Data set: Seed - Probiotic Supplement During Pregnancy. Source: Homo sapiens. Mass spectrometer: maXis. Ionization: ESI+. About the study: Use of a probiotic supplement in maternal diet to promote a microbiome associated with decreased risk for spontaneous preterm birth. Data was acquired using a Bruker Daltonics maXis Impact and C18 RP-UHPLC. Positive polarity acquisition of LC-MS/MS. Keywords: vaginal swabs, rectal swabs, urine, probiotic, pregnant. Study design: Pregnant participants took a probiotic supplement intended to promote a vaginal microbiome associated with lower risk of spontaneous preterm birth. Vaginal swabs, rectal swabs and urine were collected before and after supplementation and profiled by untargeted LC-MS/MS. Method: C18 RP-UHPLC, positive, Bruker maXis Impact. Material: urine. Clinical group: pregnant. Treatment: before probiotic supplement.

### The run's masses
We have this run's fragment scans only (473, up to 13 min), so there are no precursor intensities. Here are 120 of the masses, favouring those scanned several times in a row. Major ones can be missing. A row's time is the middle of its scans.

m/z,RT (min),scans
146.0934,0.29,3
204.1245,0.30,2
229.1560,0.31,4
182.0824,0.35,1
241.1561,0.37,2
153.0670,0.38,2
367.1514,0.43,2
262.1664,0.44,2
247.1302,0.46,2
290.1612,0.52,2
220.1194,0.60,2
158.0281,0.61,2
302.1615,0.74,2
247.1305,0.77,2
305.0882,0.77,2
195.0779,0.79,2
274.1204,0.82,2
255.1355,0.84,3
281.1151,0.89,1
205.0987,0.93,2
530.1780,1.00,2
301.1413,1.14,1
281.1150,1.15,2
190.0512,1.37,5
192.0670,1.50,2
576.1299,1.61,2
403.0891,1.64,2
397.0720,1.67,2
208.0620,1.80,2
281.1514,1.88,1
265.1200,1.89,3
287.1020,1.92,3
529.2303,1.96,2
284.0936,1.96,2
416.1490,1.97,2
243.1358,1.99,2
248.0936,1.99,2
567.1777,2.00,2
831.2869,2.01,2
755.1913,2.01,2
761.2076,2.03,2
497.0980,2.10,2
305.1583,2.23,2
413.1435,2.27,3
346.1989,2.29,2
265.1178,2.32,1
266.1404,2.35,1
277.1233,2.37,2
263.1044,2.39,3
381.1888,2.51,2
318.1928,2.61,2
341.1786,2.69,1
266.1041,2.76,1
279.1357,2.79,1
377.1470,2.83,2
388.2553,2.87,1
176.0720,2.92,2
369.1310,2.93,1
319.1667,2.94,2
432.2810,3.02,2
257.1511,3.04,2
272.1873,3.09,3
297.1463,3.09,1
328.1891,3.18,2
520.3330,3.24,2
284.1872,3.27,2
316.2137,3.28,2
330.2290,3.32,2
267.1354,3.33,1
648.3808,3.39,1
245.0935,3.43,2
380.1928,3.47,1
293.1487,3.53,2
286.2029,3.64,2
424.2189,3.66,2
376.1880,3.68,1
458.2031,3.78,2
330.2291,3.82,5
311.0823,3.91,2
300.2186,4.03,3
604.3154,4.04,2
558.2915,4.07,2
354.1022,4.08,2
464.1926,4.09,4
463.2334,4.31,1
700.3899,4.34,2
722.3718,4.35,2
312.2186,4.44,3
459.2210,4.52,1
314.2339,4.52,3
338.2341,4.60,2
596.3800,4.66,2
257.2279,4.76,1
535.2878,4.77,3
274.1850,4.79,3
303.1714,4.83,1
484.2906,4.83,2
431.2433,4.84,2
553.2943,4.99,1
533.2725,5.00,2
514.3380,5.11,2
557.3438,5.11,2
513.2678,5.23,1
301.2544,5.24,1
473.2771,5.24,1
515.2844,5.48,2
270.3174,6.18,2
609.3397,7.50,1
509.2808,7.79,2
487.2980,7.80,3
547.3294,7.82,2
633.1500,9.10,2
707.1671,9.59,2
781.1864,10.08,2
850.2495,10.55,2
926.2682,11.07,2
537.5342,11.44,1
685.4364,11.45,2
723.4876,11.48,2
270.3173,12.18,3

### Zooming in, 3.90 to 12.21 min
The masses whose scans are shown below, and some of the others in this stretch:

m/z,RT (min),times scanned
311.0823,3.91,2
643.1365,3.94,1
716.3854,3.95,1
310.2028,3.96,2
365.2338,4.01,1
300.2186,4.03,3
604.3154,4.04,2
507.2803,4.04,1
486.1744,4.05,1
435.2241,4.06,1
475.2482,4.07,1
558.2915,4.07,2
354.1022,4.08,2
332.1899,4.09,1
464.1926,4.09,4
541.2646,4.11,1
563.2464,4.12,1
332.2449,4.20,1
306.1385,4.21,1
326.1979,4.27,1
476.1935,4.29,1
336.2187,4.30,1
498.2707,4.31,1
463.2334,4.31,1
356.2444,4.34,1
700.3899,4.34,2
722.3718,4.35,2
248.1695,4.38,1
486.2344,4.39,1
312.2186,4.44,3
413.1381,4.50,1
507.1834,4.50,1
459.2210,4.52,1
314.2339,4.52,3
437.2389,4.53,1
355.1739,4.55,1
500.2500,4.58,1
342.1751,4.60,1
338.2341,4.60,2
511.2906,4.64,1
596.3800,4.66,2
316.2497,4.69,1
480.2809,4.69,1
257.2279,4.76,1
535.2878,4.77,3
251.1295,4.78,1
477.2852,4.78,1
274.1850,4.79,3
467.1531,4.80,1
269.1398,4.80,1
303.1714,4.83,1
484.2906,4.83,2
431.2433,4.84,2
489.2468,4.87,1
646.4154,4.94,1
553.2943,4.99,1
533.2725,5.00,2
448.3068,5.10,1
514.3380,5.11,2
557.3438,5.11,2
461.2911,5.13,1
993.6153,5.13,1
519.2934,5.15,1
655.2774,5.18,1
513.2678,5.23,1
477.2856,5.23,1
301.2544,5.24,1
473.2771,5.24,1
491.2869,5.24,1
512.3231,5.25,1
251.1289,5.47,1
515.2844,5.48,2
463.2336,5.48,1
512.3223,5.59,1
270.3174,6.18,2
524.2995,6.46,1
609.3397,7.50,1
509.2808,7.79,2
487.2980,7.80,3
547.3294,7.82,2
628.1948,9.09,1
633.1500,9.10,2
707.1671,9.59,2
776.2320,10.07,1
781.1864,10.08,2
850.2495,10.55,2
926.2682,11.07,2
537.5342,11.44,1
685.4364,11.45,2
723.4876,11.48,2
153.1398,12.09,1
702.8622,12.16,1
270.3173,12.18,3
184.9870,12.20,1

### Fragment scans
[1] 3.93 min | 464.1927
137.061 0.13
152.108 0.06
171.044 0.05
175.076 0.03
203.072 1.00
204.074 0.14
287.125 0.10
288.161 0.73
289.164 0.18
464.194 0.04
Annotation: Likely formula C23H29NO9 ([M+H]+, ion C23H30NO9+). Likely class: Organooxygen compounds.
Fragment ions: m/z 137.061 C8H9O2+; m/z 152.108 C9H14NO+; m/z 171.044 C11H7O2+; m/z 203.072 C12H11O3+; m/z 288.161 C17H22NO3+ loss of C6H8O6; m/z 464.194 C23H30NO9+ precursor
Ranked candidates for C23H29NO9 [M+H]+: 0.20 COc1cc(C=CC=CC(=O)N2CCCCC2)ccc1OC1OC(C(=O)O)C(O)C(O)C1O (in silico); 0.80 none of these

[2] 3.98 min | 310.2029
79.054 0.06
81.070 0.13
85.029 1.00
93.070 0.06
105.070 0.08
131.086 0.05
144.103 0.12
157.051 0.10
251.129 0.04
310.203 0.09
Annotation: [M+H]+ of CAR 10:3, C17H27NO4 (rule-based lipid annotation).
Fragment ions: m/z 79.054 C6H7+; m/z 81.070 C6H9+; m/z 85.029 C4H5O2+; m/z 93.070 C7H9+; m/z 105.070 C8H9+; m/z 131.086 C10H11+ loss of C7H17NO4; m/z 144.103 C7H14NO2+ loss of C10H14O2; m/z 157.051 C7H9O4+ loss of C10H19N; m/z 251.129 C14H19O4+ loss of C3H9N; m/z 310.203 C17H28NO4+ precursor

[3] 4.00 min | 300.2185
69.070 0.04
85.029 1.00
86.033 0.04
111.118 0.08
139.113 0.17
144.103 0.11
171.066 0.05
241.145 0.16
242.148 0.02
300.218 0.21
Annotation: Level 3: CAR 9:1 | C16H29NO4 | [M+H]+. Double-bond position and branching are not determined.
Fragment ions: m/z 85.029 C4H5O2+; m/z 111.118 C8H15+ loss of C8H15NO4; m/z 139.113 C9H15O+ loss of C7H15NO3; m/z 144.103 C7H14NO2+ loss of C9H16O2; m/z 171.066 C8H11O4+ loss of C8H19N; m/z 241.145 C13H21O4+ loss of C3H9N; m/z 300.218 C16H30NO4+ precursor

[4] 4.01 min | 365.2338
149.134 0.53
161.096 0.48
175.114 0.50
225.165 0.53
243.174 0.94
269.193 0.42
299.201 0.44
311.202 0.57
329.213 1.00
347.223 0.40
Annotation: Composition C21H33O5+; not identified further. Likely class: Steroids and steroid derivatives.
Fragment ions: m/z 149.134 C11H17+; m/z 161.096 C11H13O+; m/z 243.174 C17H23O+ loss of C4H10O4; m/z 269.193 C19H25O+; m/z 299.201 C20H27O2+; m/z 311.202 C21H27O2+ loss of 3 H2O; m/z 329.213 C21H29O3+ loss of 2 H2O; m/z 347.223 C21H31O4+ loss of H2O

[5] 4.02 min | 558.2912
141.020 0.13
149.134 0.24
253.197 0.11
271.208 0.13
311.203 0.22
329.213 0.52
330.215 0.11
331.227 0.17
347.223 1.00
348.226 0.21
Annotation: Likely formula C27H40O11 ([M+NH4]+, ion C27H44NO11+). Likely class: Steroids and steroid derivatives.
Fragment ions: m/z 141.020 C6H5O4+; m/z 149.134 C11H17+; m/z 253.197 C19H25+; m/z 271.208 C19H27O+; m/z 329.213 C21H29O3+; m/z 331.227 C21H31O3+; m/z 347.223 C21H31O4+
Ranked candidates for C27H40O11 [M+NH4]+: 0.19 CC12CCC(OC3OC(C(=O)O)C(O)C(O)C3O)CC1CCC1C2C(=O)CC2(C)C1CCC2(O)C(=O)CO; 0.19 CC12CCC(O)CC1CCC1C2C(=O)CC2(C)C1CCC2(O)C(=O)COC1OC(C(=O)O)C(O)C(O)C1O; 0.03 Tetrahydroaldosterone-3-glucuronide, CC12CCC(OC3OC(C(=O)O)C(O)C(O)C3O)CC1CCC1C2C2CC3(C(O)O2)C(C(=O)CO)CCC13; 0.59 none of these

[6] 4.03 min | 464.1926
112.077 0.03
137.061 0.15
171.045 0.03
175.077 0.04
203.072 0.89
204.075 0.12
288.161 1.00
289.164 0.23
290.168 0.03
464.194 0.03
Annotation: Likely formula C23H29NO9 ([M+H]+, ion C23H30NO9+). Likely class: Organooxygen compounds.
Fragment ions: m/z 137.061 C8H9O2+; m/z 175.077 C11H11O2+; m/z 203.072 C12H11O3+; m/z 288.161 C17H22NO3+ loss of C6H8O6; m/z 464.194 C23H30NO9+ precursor
Ranked candidates for C23H29NO9 [M+H]+: 0.21 COc1cc(C=CC=CC(=O)N2CCCCC2)ccc1OC1OC(C(=O)O)C(O)C(O)C1O (in silico); 0.03 COc1ccc(C=CC=CC(=O)N2CCCCC2)cc1OC1OC(C(=O)O)C(O)C(O)C1O (in silico); 0.76 none of these

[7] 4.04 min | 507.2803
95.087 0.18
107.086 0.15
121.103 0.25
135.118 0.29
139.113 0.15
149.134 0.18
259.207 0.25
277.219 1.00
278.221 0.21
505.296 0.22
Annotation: Likely formula C24H42O11 ([M+H]+, ion C24H43O11+).
Fragment ions: m/z 95.087 C7H11+; m/z 107.086 C8H11+; m/z 121.103 C9H13+; m/z 135.118 C10H15+; m/z 139.113 C9H15O+; m/z 149.134 C11H17+; m/z 259.207 C18H27O+; m/z 277.219 C18H29O2+

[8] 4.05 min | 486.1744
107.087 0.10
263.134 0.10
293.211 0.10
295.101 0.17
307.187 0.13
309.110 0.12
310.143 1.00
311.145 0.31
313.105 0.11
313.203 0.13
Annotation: Elutes with scan 1, and together they fit one molecule, C23H29NO9, as [M+H]+ there and [M+Na]+ here. The ion is then C23H29NNaO9+.
Fragment ions: m/z 107.087 C8H11+; m/z 295.101 C9H20NaO9+ loss of C14H9N; m/z 309.110 C17H18NaO4+ loss of C6H11NO5; m/z 310.143 C17H21NNaO3+ loss of C6H8O6; m/z 313.105 C16H18NaO5+ loss of C7H11NO4

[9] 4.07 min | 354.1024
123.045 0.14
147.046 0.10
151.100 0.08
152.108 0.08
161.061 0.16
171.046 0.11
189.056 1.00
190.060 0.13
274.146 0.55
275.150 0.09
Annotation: Likely formula C16H19NO6S ([M+H]+, ion C16H20NO6S+).
Fragment ions: m/z 123.045 C7H7O2+; m/z 147.046 C9H7O2+; m/z 152.108 C9H14NO+; m/z 161.061 C10H9O2+ loss of C6H11NO4S; m/z 171.046 C11H7O2+ loss of C5H13NO4S; m/z 189.056 C11H9O3+ loss of C5H11NO3S; m/z 274.146 C16H20NO3+ loss of SO3
Ranked candidates for C16H19NO6S [M+H]+: 0.08 O=C(C=CC=Cc1ccc(O)c(OS(=O)(=O)O)c1)N1CCCCC1 (in silico); 0.07 O=C(C=CC=Cc1ccc(OS(=O)(=O)O)c(O)c1)N1CCCCC1 (in silico); 0.85 none of these

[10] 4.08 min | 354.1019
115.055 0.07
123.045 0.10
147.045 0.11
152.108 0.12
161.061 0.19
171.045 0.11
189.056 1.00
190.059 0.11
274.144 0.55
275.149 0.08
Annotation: Likely formula C16H19NO6S ([M+H]+, ion C16H20NO6S+).
Fragment ions: m/z 115.055 C9H7+; m/z 123.045 C7H7O2+; m/z 147.045 C9H7O2+; m/z 152.108 C9H14NO+; m/z 161.061 C10H9O2+ loss of C6H11NO4S; m/z 171.045 C11H7O2+ loss of C5H13NO4S; m/z 189.056 C11H9O3+ loss of C5H11NO3S; m/z 274.144 C16H20NO3+ loss of SO3
Ranked candidates for C16H19NO6S [M+H]+: 0.08 O=C(C=CC=Cc1ccc(O)c(OS(=O)(=O)O)c1)N1CCCCC1 (in silico); 0.07 O=C(C=CC=Cc1ccc(OS(=O)(=O)O)c(O)c1)N1CCCCC1 (in silico); 0.85 none of these

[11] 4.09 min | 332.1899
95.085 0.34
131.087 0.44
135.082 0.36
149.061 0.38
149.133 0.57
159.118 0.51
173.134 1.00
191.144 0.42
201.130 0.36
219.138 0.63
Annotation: Tentative composition C16H30NO4S+. A better scan would help confirm this.
Fragment ions: m/z 95.085 C7H11+; m/z 131.087 C10H11+; m/z 135.082 C9H11O+; m/z 149.061 C9H9O2+; m/z 149.133 C11H17+ loss of C5H13NO4S; m/z 159.118 C12H15+; m/z 173.134 C13H17+; m/z 191.144 C13H19O+; m/z 201.130 C14H17O+; m/z 219.138 C14H19O2+

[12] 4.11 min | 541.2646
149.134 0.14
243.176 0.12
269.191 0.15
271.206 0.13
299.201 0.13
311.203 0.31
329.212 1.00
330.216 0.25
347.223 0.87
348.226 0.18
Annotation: Elutes with scan 5, and together they fit one molecule, C27H40O11, as [M+NH4]+ there and [M+H]+ here. Tentatively CC12CCC(OC3OC(C(=O)O)C(O)C(O)C3O)CC1CCC1C2C(=O)CC2(C)C1CCC2(O)C(=O)CO or a related isomer (C27H40O11, [M+H]+). Likely class: Steroids and steroid derivatives.
Fragment ions: m/z 149.134 C11H17+; m/z 243.176 C17H23O+; m/z 269.191 C19H25O+; m/z 271.206 C19H27O+; m/z 299.201 C20H27O2+; m/z 311.203 C21H27O2+; m/z 329.212 C21H29O3+; m/z 347.223 C21H31O4+ loss of C6H10O7
Ranked candidates for C27H40O11 [M+H]+: 0.33 CC12CCC(OC3OC(C(=O)O)C(O)C(O)C3O)CC1CCC1C2C(=O)CC2(C)C1CCC2(O)C(=O)CO; 0.23 CC12CCC(O)CC1CCC1C2C(=O)CC2(C)C1CCC2(O)C(=O)COC1OC(C(=O)O)C(O)C(O)C1O; 0.44 none of these

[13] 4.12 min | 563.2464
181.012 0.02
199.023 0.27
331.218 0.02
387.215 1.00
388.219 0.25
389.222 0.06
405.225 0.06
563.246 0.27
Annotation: Elutes with scan 12, and the two masses fit one molecule, C27H40O11, as [M+H]+ there and [M+Na]+ here. So this ion is probably C27H40NaO11+.
Fragment ions: m/z 199.023 C6H8NaO6+; m/z 387.215 C21H32NaO5+ loss of C6H8O6; m/z 405.225 C21H34NaO6+ loss of C6H6O5; m/z 563.246 C27H40NaO11+ precursor
Ranked candidates for C27H40O11 [M+Na]+: 0.17 Tetrahydroaldosterone-3-glucuronide, CC12CCC(OC3OC(C(=O)O)C(O)C(O)C3O)CC1CCC1C2C2CC3(C(O)O2)C(C(=O)CO)CCC13; 0.12 CC12CCC(O)CC1CCC1C2C(=O)CC2(C)C1CCC2(O)C(=O)COC1OC(C(=O)O)C(O)C(O)C1O; 0.71 none of these

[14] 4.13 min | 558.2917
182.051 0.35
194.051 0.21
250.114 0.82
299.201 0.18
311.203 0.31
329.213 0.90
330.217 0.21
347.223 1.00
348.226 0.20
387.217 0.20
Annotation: Comes out with scan 12, and the two masses fit one molecule, C27H40O11, as [M+H]+ there and [M+NH4]+ here. That would make the ion C27H44NO11+.
Fragment ions: m/z 299.201 C20H27O2+; m/z 329.213 C21H29O3+; m/z 347.223 C21H31O4+
Ranked candidates for C27H40O11 [M+NH4]+: 0.30 CC12CCC(OC3OC(C(=O)O)C(O)C(O)C3O)CC1CCC1C2C(=O)CC2(C)C1CCC2(O)C(=O)CO; 0.19 CC12CCC(O)CC1CCC1C2C(=O)CC2(C)C1CCC2(O)C(=O)COC1OC(C(=O)O)C(O)C(O)C1O; 0.51 none of these

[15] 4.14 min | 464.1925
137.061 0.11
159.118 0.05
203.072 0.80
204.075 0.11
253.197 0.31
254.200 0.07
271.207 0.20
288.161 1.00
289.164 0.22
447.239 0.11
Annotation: Likely formula C23H29NO9 ([M+H]+, ion C23H30NO9+). Likely class: Organooxygen compounds.
Fragment ions: m/z 137.061 C8H9O2+; m/z 159.118 C12H15+; m/z 203.072 C12H11O3+; m/z 253.197 C19H25+; m/z 271.207 C19H27O+ loss of C4H3NO8; m/z 288.161 C17H22NO3+ loss of C6H8O6
Ranked candidates for C23H29NO9 [M+H]+: 0.20 COc1cc(C=CC=CC(=O)N2CCCCC2)ccc1OC1OC(C(=O)O)C(O)C(O)C1O (in silico); 0.80 none of these

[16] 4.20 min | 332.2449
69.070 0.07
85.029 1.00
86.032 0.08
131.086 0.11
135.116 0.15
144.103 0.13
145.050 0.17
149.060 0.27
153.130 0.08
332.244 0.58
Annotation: Level 3: CAR 10:0;O | C17H33NO5 | [M+H]+. The places of the oxygens and of any double bond are not determined.
Fragment ions: m/z 69.070 C5H9+; m/z 85.029 C4H5O2+; m/z 131.086 C10H11+; m/z 144.103 C7H14NO2+ loss of C10H20O3; m/z 145.050 C6H9O4+ loss of C11H25NO; m/z 149.060 C9H9O2+; m/z 332.244 C17H34NO5+ precursor

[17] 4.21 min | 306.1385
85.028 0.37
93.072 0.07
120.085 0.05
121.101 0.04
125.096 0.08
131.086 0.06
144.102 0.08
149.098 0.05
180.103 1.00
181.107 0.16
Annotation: Likely formula C13H23NO5S ([M+H]+, ion C13H24NO5S+). A better scan would help confirm this.
Fragment ions: m/z 85.028 C4H5O2+; m/z 120.085 C5H14NS+ loss of C8H10O5; m/z 121.101 C9H13+ loss of C4H11NO5S; m/z 131.086 C10H11+; m/z 144.102 C7H14NO2+ loss of C6H10O3S; m/z 149.098 C10H13O+; m/z 180.103 C10H14NO2+

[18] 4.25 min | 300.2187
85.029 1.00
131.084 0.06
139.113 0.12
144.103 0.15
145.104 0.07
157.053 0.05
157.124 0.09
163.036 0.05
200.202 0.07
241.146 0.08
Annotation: Level 3: CAR 9:1 | C16H29NO4 | [M+H]+. Double-bond position and branching are not determined.
Fragment ions: m/z 85.029 C4H5O2+; m/z 139.113 C9H15O+ loss of C7H15NO3; m/z 144.103 C7H14NO2+ loss of C9H16O2; m/z 157.124 C9H17O2+ loss of C7H13NO2; m/z 200.202 C12H26NO+ loss of C4H4O3; m/z 241.146 C13H21O4+ loss of C3H9N

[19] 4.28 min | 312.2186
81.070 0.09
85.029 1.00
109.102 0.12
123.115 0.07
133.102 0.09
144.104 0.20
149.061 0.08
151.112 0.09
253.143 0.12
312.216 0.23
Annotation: Lipid: CAR 10:2 (C17H29NO4, [M+H]+).
Fragment ions: m/z 81.070 C6H9+; m/z 85.029 C4H5O2+; m/z 109.102 C8H13+; m/z 133.102 C10H13+ loss of C7H17NO4; m/z 144.104 C7H14NO2+ loss of C10H16O2; m/z 149.061 C9H9O2+; m/z 151.112 C10H15O+ loss of C7H15NO3; m/z 312.216 C17H30NO4+ precursor

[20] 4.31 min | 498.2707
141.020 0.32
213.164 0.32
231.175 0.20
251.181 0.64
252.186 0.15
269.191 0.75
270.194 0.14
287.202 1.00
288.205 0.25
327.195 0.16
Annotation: Likely formula C25H36O9 ([M+NH4]+, ion C25H40NO9+). Likely class: Steroids and steroid derivatives.
Fragment ions: m/z 141.020 C6H5O4+; m/z 213.164 C16H21+; m/z 231.175 C16H23O+; m/z 251.181 C19H23+; m/z 269.191 C19H25O+; m/z 287.202 C19H27O2+
Ranked candidates for C25H36O9 [M+NH4]+: 0.10 11-Oxo-androsterone glucuronide, CC12CC(=O)C3C(CCC4CC(OC5OC(C(=O)O)C(O)C(O)C5O)CCC43C)C1CCC2=O; 0.90 none of these

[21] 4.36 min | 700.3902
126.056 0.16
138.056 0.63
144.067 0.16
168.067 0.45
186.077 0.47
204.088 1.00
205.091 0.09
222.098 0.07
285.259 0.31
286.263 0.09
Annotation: Composition C35H58NO13+; not identified further. Likely class: Steroids and steroid derivatives.
Fragment ions: m/z 126.056 C6H8NO2+; m/z 138.056 C7H8NO2+; m/z 144.067 C6H10NO3+; m/z 168.067 C8H10NO3+; m/z 186.077 C8H12NO4+; m/z 204.088 C8H14NO5+; m/z 222.098 C8H16NO6+; m/z 285.259 C21H33+

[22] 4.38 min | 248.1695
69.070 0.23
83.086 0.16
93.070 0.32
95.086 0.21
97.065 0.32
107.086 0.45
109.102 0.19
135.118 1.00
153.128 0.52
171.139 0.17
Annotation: Composition C12H26NO2S+; not identified further. This ion alone may not settle the call.
Fragment ions: m/z 69.070 C5H9+ loss of C7H17NO2S; m/z 83.086 C6H11+ loss of C6H15NO2S; m/z 93.070 C7H9+; m/z 95.086 C7H11+; m/z 97.065 C6H9O+; m/z 107.086 C8H11+; m/z 109.102 C8H13+; m/z 135.118 C10H15+; m/z 153.128 C10H17O+; m/z 171.139 C10H19O2+ loss of C2H7NS

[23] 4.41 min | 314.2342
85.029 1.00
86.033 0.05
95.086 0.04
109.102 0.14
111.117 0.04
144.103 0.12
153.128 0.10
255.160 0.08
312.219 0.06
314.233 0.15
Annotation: CAR 10:1, C17H31NO4, [M+H]+; acylcarnitine by its class-specific fragments.
Fragment ions: m/z 85.029 C4H5O2+; m/z 95.086 C7H11+; m/z 109.102 C8H13+; m/z 111.117 C8H15+; m/z 144.103 C7H14NO2+ loss of C10H18O2; m/z 153.128 C10H17O+ loss of C7H15NO3; m/z 255.160 C14H23O4+ loss of C3H9N; m/z 314.233 C17H32NO4+ precursor

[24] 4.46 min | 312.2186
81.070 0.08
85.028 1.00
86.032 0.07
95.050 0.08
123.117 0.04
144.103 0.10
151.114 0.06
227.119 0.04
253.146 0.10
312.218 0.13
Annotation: acylcarnitine; CAR 10:2; C17H29NO4; [M+H]+.
Fragment ions: m/z 81.070 C6H9+; m/z 85.028 C4H5O2+; m/z 95.050 C6H7O+; m/z 144.103 C7H14NO2+ loss of C10H16O2; m/z 253.146 C14H21O4+ loss of C3H9N; m/z 312.218 C17H30NO4+ precursor

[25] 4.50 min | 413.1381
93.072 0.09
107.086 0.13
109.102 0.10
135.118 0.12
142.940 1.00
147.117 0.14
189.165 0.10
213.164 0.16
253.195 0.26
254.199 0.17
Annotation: By mass alone: 147.117 C11H15+, 135.118 C10H15+, 109.102 C8H13+, 107.086 C8H11+.

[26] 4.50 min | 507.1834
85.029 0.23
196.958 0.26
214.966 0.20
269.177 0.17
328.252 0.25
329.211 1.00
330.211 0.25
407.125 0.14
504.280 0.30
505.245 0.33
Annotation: By mass alone: 85.029 C4H5O2+.

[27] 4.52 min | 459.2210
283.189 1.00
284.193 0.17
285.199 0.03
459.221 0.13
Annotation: Likely formula C20H36O10 ([M+Na]+, ion C20H36NaO10+). Likely class: Fatty Acyls.
Fragment ions: m/z 283.189 C14H28NaO4+ loss of C6H8O6; m/z 459.221 C20H36NaO10+ precursor

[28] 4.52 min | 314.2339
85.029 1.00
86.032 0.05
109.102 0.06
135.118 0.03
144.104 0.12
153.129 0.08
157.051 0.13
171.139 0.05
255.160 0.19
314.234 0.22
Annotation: Fragments are those of a acylcarnitine. Mass fits CAR 10:1, C17H31NO4, as [M+H]+.
Fragment ions: m/z 85.029 C4H5O2+; m/z 109.102 C8H13+; m/z 153.129 C10H17O+ loss of C7H15NO3; m/z 157.051 C7H9O4+ loss of C10H23N; m/z 171.139 C10H19O2+ loss of C7H13NO2; m/z 255.160 C14H23O4+ loss of C3H9N; m/z 314.234 C17H32NO4+ precursor

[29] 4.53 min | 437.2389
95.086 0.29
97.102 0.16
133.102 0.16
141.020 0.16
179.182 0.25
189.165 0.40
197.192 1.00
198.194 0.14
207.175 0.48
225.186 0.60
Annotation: Comes out with scan 27, and together they fit one molecule, C20H36O10, as [M+Na]+ there and [M+H]+ here. That would make the ion C20H37O10+.
Fragment ions: m/z 95.086 C7H11+; m/z 97.102 C7H13+; m/z 133.102 C10H13+; m/z 141.020 C6H5O4+; m/z 179.182 C13H23+; m/z 189.165 C14H21+; m/z 197.192 C13H25O+; m/z 207.175 C14H23O+; m/z 225.186 C14H25O2+

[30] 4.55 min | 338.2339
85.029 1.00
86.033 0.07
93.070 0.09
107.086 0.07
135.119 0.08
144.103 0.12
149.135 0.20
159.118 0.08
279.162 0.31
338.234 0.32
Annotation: acylcarnitine; CAR 12:3; C19H31NO4; [M+H]+.
Fragment ions: m/z 85.029 C4H5O2+; m/z 93.070 C7H9+; m/z 107.086 C8H11+; m/z 135.119 C10H15+; m/z 144.103 C7H14NO2+ loss of C12H18O2; m/z 159.118 C12H15+ loss of C7H17NO4; m/z 279.162 C16H23O4+ loss of C3H9N; m/z 338.234 C19H32NO4+ precursor

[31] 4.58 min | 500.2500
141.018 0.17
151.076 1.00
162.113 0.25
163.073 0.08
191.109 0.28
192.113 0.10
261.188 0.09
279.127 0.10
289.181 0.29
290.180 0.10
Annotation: Composition C24H38NO10+; not identified further.
Fragment ions: m/z 141.018 C6H5O4+; m/z 151.076 C9H11O2+; m/z 162.113 C7H16NO3+; m/z 191.109 C12H15O2+; m/z 261.188 C17H25O2+; m/z 289.181 C18H25O3+

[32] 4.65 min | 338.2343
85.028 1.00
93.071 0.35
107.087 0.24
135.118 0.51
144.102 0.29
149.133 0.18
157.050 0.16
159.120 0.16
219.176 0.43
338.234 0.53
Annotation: Composition C19H32NO4+; not identified further.
Fragment ions: m/z 85.028 C4H5O2+; m/z 93.071 C7H9+; m/z 107.087 C8H11+; m/z 135.118 C10H15+; m/z 144.102 C7H14NO2+ loss of C12H18O2; m/z 149.133 C11H17+ loss of C8H15NO4; m/z 157.050 C7H9O4+ loss of C12H23N; m/z 219.176 C15H23O+ loss of C4H9NO3; m/z 338.234 C19H32NO4+ precursor

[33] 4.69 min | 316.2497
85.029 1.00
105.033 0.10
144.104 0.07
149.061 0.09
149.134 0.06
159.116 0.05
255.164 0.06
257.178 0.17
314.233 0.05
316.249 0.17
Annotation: Level 3: CAR 10:0 | C17H33NO4 | [M+H]+.
Fragment ions: m/z 85.029 C4H5O2+; m/z 105.033 C7H5O+; m/z 149.061 C9H9O2+; m/z 149.134 C11H17+; m/z 257.178 C14H25O4+ loss of C3H9N; m/z 316.249 C17H34NO4+ precursor

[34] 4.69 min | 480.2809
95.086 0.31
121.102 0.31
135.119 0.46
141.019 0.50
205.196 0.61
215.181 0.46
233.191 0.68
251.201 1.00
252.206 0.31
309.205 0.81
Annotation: Likely formula C22H38O10 ([M+NH4]+, ion C22H42NO10+).
Fragment ions: m/z 95.086 C7H11+; m/z 121.102 C9H13+; m/z 135.119 C10H15+; m/z 141.019 C6H5O4+; m/z 205.196 C15H25+; m/z 215.181 C16H23+; m/z 233.191 C16H25O+; m/z 251.201 C16H27O2+

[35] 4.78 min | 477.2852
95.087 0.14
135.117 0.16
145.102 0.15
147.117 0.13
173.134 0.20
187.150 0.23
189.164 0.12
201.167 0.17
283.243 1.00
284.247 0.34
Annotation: Tentative composition C27H41O7+. Likely class: Steroids and steroid derivatives.
Fragment ions: m/z 95.087 C7H11+; m/z 135.117 C10H15+; m/z 145.102 C11H13+; m/z 147.117 C11H15+; m/z 173.134 C13H17+; m/z 187.150 C14H19+; m/z 189.164 C14H21+; m/z 283.243 C21H31+ loss of C6H10O7
Ranked candidates: 0.06 CC(OC1OC(C(=O)O)C(O)C(O)C1O)C1CCC2C3CC(O)C4CC(O)CCC4(C)C3CCC12C as [M+H-2H2O]+; 0.05 CC(=O)C1CCC2C3CCC4CC(OC5OC(C(=O)O)C(O)C(O)C5O)CCC4(C)C3CCC12C as [M+H-H2O]+ (in silico); 0.89 none of these

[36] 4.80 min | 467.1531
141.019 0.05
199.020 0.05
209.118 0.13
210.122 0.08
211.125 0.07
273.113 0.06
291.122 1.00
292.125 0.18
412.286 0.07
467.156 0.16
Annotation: Likely formula C20H28O11 ([M+Na]+, ion C20H28NaO11+). A better scan would help confirm this.
Fragment ions: m/z 141.019 C6H5O4+; m/z 209.118 C12H17O3+; m/z 273.113 C16H17O4+; m/z 291.122 C14H20NaO5+ loss of C6H8O6; m/z 467.156 C20H28NaO11+ precursor
Ranked candidates for C20H28O11 [M+Na]+: 0.19 CC12CCC(C(=O)OC3OC(C(=O)O)C(O)C(O)C3O)C(CCC(=O)O)C1CCC2=O; 0.81 none of these

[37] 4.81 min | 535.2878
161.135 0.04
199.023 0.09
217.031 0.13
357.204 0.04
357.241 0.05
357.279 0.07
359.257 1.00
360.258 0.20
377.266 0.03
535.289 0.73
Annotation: Likely formula C27H44O9 ([M+Na]+, ion C27H44NaO9+). Likely class: Steroids and steroid derivatives.
Fragment ions: m/z 199.023 C6H8NaO6+; m/z 357.241 C21H34NaO3+ loss of C6H10O6; m/z 359.257 C21H36NaO3+ loss of C6H8O6; m/z 535.289 C27H44NaO9+ precursor
Ranked candidates for C27H44O9 [M+Na]+: 0.09 Pregnanetriol 3a-O-b-glucuronide, CC(O)C1(O)CCC2C3CCC4CC(OC5OC(C(=O)O)C(O)C(O)C5O)CCC4(C)C3CCC21C; 0.04 CC(O)C1CCC2C3CC(O)C4CC(OC5OC(C(=O)O)C(O)C(O)C5O)CCC4(C)C3CCC12C; 0.87 none of these

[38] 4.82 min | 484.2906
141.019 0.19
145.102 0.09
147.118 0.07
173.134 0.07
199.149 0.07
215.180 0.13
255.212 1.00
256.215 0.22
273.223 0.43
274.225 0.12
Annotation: Likely Androsterone glucuronide, CC12CCC3C(CCC4CC(OC5OC(C(=O)O)C(O)C(O)C5O)CCC43C)C1CCC2=O or a close isomer (C25H38O8, [M+NH4]+). Likely class: Steroids and steroid derivatives.
Fragment ions: m/z 141.019 C6H5O4+; m/z 145.102 C11H13+; m/z 147.118 C11H15+; m/z 173.134 C13H17+; m/z 199.149 C15H19+; m/z 215.180 C16H23+; m/z 255.212 C19H27+; m/z 273.223 C19H29O+

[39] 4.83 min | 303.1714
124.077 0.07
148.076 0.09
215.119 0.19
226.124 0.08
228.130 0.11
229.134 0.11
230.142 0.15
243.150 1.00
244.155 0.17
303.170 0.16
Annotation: Tentatively CCC1=C(C)C(=O)NC1=Cc1[nH]c(C)c(CCC(=O)O)c1C or a related isomer (C17H22N2O3, [M+H]+). Likely class: Tetrapyrroles and derivatives.
Fragment ions: m/z 124.077 C7H10NO+ loss of C10H13NO2; m/z 148.076 C9H10NO+ loss of C8H13NO2; m/z 215.119 C13H15N2O+ loss of C4H8O2; m/z 226.124 C15H16NO+ loss of C2H7NO2; m/z 229.134 C14H17N2O+ loss of C3H6O2; m/z 230.142 C14H18N2O+•; m/z 243.150 C15H19N2O+ loss of C2H4O2; m/z 303.170 C17H23N2O3+ precursor
Ranked candidates for C17H22N2O3 [M+H]+: 0.20 CCC1=C(C)C(=O)NC1=Cc1[nH]c(C)c(CCC(=O)O)c1C; 0.04 CCC1=C(CC)C(=Cc2[nH]cc(CCC(=O)O)c2C)NC1=O; 0.03 CCC1=C(C)C(=O)NC1=Cc1cc(C)c(CCCC(=O)O)[nH]1; 0.73 none of these

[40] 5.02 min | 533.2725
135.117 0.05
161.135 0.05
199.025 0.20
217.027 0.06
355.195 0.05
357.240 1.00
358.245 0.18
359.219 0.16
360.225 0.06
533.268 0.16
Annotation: Likely formula C27H42O9 ([M+Na]+, ion C27H42NaO9+).
Fragment ions: m/z 135.117 C10H15+; m/z 199.025 C8H7O6+; m/z 357.240 C21H34NaO3+ loss of C6H8O6

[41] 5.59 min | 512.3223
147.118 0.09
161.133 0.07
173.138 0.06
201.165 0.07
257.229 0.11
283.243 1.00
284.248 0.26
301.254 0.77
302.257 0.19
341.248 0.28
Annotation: Likely formula C27H42O8 ([M+NH4]+, ion C27H46NO8+). Likely class: Steroids and steroid derivatives.
Fragment ions: m/z 147.118 C11H15+; m/z 161.133 C12H17+; m/z 201.165 C15H21+; m/z 257.229 C19H29+; m/z 283.243 C21H31+; m/z 301.254 C21H33O+
Ranked candidates for C27H42O8 [M+NH4]+: 0.19 CC(=O)C1CCC2C3CCC4CC(OC5OC(C(=O)O)C(O)C(O)C5O)CCC4(C)C3CCC12C (in silico); 0.81 none of these

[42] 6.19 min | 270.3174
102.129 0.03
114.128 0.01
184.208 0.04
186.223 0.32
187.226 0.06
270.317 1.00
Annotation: Composition C18H40N+; not identified further. Likely class: Organonitrogen compounds.
Fragment ions: m/z 102.129 C6H16N+ loss of C12H24; m/z 184.208 C12H26N+ loss of C6H14; m/z 186.223 C12H28N+ loss of C6H12; m/z 270.317 C18H40N+ precursor

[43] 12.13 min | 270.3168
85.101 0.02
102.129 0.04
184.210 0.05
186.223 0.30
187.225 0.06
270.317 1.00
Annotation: Composition C18H40N+; not identified further. Likely class: Organonitrogen compounds.
Fragment ions: m/z 85.101 C6H13+ loss of C12H27N; m/z 102.129 C6H16N+ loss of C12H24; m/z 186.223 C12H28N+ loss of C6H12; m/z 270.317 C18H40N+ precursor

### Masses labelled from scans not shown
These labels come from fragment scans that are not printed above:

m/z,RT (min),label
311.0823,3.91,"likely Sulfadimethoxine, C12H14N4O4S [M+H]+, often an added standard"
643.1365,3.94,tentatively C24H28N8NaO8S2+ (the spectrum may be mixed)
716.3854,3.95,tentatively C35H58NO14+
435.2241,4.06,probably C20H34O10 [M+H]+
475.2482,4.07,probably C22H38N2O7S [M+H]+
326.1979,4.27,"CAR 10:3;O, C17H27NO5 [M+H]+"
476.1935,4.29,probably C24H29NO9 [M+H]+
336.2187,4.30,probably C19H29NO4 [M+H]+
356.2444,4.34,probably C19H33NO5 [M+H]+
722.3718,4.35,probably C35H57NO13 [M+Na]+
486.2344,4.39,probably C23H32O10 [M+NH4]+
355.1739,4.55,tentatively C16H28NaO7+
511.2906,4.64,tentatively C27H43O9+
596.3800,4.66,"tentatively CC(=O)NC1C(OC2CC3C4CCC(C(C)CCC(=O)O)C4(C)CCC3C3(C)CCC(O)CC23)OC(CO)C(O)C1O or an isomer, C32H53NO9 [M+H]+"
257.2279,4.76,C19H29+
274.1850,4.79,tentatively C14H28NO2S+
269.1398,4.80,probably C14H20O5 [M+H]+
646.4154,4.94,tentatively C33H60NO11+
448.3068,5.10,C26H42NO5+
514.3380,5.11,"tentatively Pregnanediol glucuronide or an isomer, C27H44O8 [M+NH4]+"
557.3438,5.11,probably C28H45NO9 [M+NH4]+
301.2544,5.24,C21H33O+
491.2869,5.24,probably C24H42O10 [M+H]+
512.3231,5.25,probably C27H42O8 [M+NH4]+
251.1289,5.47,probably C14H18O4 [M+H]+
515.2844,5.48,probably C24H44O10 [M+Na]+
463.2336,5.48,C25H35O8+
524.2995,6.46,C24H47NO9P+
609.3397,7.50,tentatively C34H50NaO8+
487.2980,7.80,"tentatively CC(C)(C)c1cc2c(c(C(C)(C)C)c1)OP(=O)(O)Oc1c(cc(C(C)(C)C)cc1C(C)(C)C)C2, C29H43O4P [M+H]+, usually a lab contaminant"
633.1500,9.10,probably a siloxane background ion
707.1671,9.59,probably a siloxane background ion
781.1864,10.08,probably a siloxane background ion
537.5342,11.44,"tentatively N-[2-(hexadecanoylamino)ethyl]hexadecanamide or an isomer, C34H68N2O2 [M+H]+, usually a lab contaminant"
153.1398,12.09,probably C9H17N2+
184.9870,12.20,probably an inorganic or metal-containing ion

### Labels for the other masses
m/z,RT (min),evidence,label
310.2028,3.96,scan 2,"CAR 10:3, C17H27NO4 [M+H]+"
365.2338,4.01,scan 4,C21H33O5+
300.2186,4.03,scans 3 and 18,"CAR 9:1, C16H29NO4 [M+H]+"
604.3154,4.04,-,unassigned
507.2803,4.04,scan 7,probably C24H42O11 [M+H]+
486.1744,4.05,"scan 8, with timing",probably [M+Na]+ of the molecule that gives 464.1926 (C23H29NO9)
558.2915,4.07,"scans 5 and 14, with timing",probably [M+NH4]+ of the molecule that gives 541.2646 (C27H40O11)
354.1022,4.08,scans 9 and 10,probably C16H19NO6S [M+H]+
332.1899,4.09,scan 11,tentatively C16H30NO4S+
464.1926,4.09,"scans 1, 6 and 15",probably C23H29NO9 [M+H]+
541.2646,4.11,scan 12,"tentatively CC12CCC(OC3OC(C(=O)O)C(O)C(O)C3O)CC1CCC1C2C(=O)CC2(C)C1CCC2(O)C(=O)CO or an isomer, C27H40O11 [M+H]+"
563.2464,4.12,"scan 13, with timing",probably [M+Na]+ of the molecule that gives 541.2646 (C27H40O11)
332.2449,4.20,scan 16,"CAR 10:0;O, C17H33NO5 [M+H]+"
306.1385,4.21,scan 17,probably C13H23NO5S [M+H]+
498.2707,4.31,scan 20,probably C25H36O9 [M+NH4]+
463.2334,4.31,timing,probably [M+H-H2O]+ of the molecule that gives 498.2707 (C25H36O9)
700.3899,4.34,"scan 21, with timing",probably [M+H]+ of the molecule that gives 722.3718 (C35H57NO13)
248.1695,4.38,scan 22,probably C12H26NO2S+
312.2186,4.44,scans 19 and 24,"CAR 10:2, C17H29NO4 [M+H]+"
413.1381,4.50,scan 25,unassigned
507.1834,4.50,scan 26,unassigned
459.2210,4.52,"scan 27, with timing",probably [M+Na]+ of the molecule that gives 437.2389 (C20H36O10)
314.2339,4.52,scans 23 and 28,"CAR 10:1, C17H31NO4 [M+H]+"
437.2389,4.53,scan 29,probably C20H36O10 [M+H]+
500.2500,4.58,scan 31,C24H38NO10+
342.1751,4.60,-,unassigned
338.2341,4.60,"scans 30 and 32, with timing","CAR 12:3, C19H31NO4 [M+H]+, though it may just be [M+Na]+ of the molecule that gives 316.2497 (CAR 10:0)"
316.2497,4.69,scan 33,"CAR 10:0, C17H33NO4 [M+H]+"
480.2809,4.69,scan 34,probably C22H38O10 [M+NH4]+
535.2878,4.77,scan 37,probably C27H44O9 [M+Na]+
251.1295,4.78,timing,probably [M+H-H2O]+ of the molecule that gives 269.1398 (C14H20O5)
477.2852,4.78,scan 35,tentatively C27H41O7+
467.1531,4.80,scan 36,probably C20H28O11 [M+Na]+
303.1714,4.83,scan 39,"tentatively CCC1=C(C)C(=O)NC1=Cc1[nH]c(C)c(CCC(=O)O)c1C or an isomer, C17H22N2O3 [M+H]+"
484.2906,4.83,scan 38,"likely Androsterone glucuronide or an isomer, C25H38O8 [M+NH4]+"
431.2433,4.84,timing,probably [M+H-2H2O]+ of the molecule that gives 484.2906 (likely Androsterone glucuronide or an isomer)
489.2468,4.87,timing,probably [M+Na]+ of the molecule that gives 484.2906 (likely Androsterone glucuronide or an isomer)
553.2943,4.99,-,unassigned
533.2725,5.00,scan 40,probably C27H42O9 [M+Na]+
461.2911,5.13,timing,probably [M+H-2H2O]+ of the molecule that gives 514.3380 (tentatively Pregnanediol glucuronide or an isomer)
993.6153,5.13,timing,probably [2M+H]+ of the molecule that gives 514.3380 (tentatively Pregnanediol glucuronide or an isomer)
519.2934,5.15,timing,probably [M+Na]+ of the molecule that gives 514.3380 (tentatively Pregnanediol glucuronide or an isomer)
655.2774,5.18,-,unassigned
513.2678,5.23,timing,probably [M+Na]+ of the molecule that gives 491.2869 (C24H42O10)
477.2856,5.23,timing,probably [M+H-H2O]+ of the molecule that gives 512.3231 (C27H42O8)
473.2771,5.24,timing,probably [M+H-H2O]+ of the molecule that gives 491.2869 (C24H42O10)
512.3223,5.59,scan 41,probably C27H42O8 [M+NH4]+
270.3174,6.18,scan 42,C18H40N+
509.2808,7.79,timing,"probably [M+Na]+ of the molecule that gives 487.2980 (C29H43O4P), usually a lab contaminant"
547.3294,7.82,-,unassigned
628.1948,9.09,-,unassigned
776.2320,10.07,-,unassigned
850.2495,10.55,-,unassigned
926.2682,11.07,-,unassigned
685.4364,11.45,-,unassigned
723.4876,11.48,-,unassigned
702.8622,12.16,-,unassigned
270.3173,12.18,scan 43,C18H40N+

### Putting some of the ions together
- At 4.09 min, 2 masses probably come from one molecule, C23H29NO9: 464.1926 [M+H]+ and 486.1744 [M+Na]+.
- At 4.11 min, 3 masses probably come from one molecule, tentatively CC12CCC(OC3OC(C(=O)O)C(O)C(O)C3O)CC1CCC1C2C(=O)CC2(C)C1CCC2(O)C(=O)CO or an isomer (C27H40O11): 541.2646 [M+H]+, 563.2464 [M+Na]+ and 558.2915 [M+NH4]+.
- At 4.31 min, 2 masses probably come from one molecule, C25H36O9: 498.2707 [M+NH4]+ and 463.2334 [M+H-H2O]+.
- At 4.35 min, 2 masses probably come from one molecule, C35H57NO13: 722.3718 [M+Na]+ and 700.3899 [M+H]+.
- At 4.53 min, 2 masses probably come from one molecule, C20H36O10: 437.2389 [M+H]+ and 459.2210 [M+Na]+.
- At 4.80 min, 2 masses probably come from one molecule, C14H20O5: 269.1398 [M+H]+ and 251.1295 [M+H-H2O]+.
- At 4.83 min, 3 masses probably come from one molecule, likely Androsterone glucuronide or an isomer (C25H38O8): 484.2906 [M+NH4]+, 489.2468 [M+Na]+ and 431.2433 [M+H-2H2O]+.
- At 5.11 min, 4 masses probably come from one molecule, tentatively Pregnanediol glucuronide or an isomer (C27H44O8): 514.3380 [M+NH4]+, 519.2934 [M+Na]+, 461.2911 [M+H-2H2O]+ and 993.6153 [2M+H]+.
- At 5.24 min, 3 masses probably come from one molecule, C24H42O10: 491.2869 [M+H]+, 513.2678 [M+Na]+ and 473.2771 [M+H-H2O]+.
- At 5.25 min, 2 masses probably come from one molecule, C27H42O8: 512.3231 [M+NH4]+ and 477.2856 [M+H-H2O]+.
- At 7.80 min, 2 masses probably come from one molecule, tentatively CC(C)(C)c1cc2c(c(C(C)(C)C)c1)OP(=O)(O)Oc1c(cc(C(C)(C)C)cc1C(C)(C)C)C2 (C29H43O4P), usually a lab contaminant: 487.2980 [M+H]+ and 509.2808 [M+Na]+.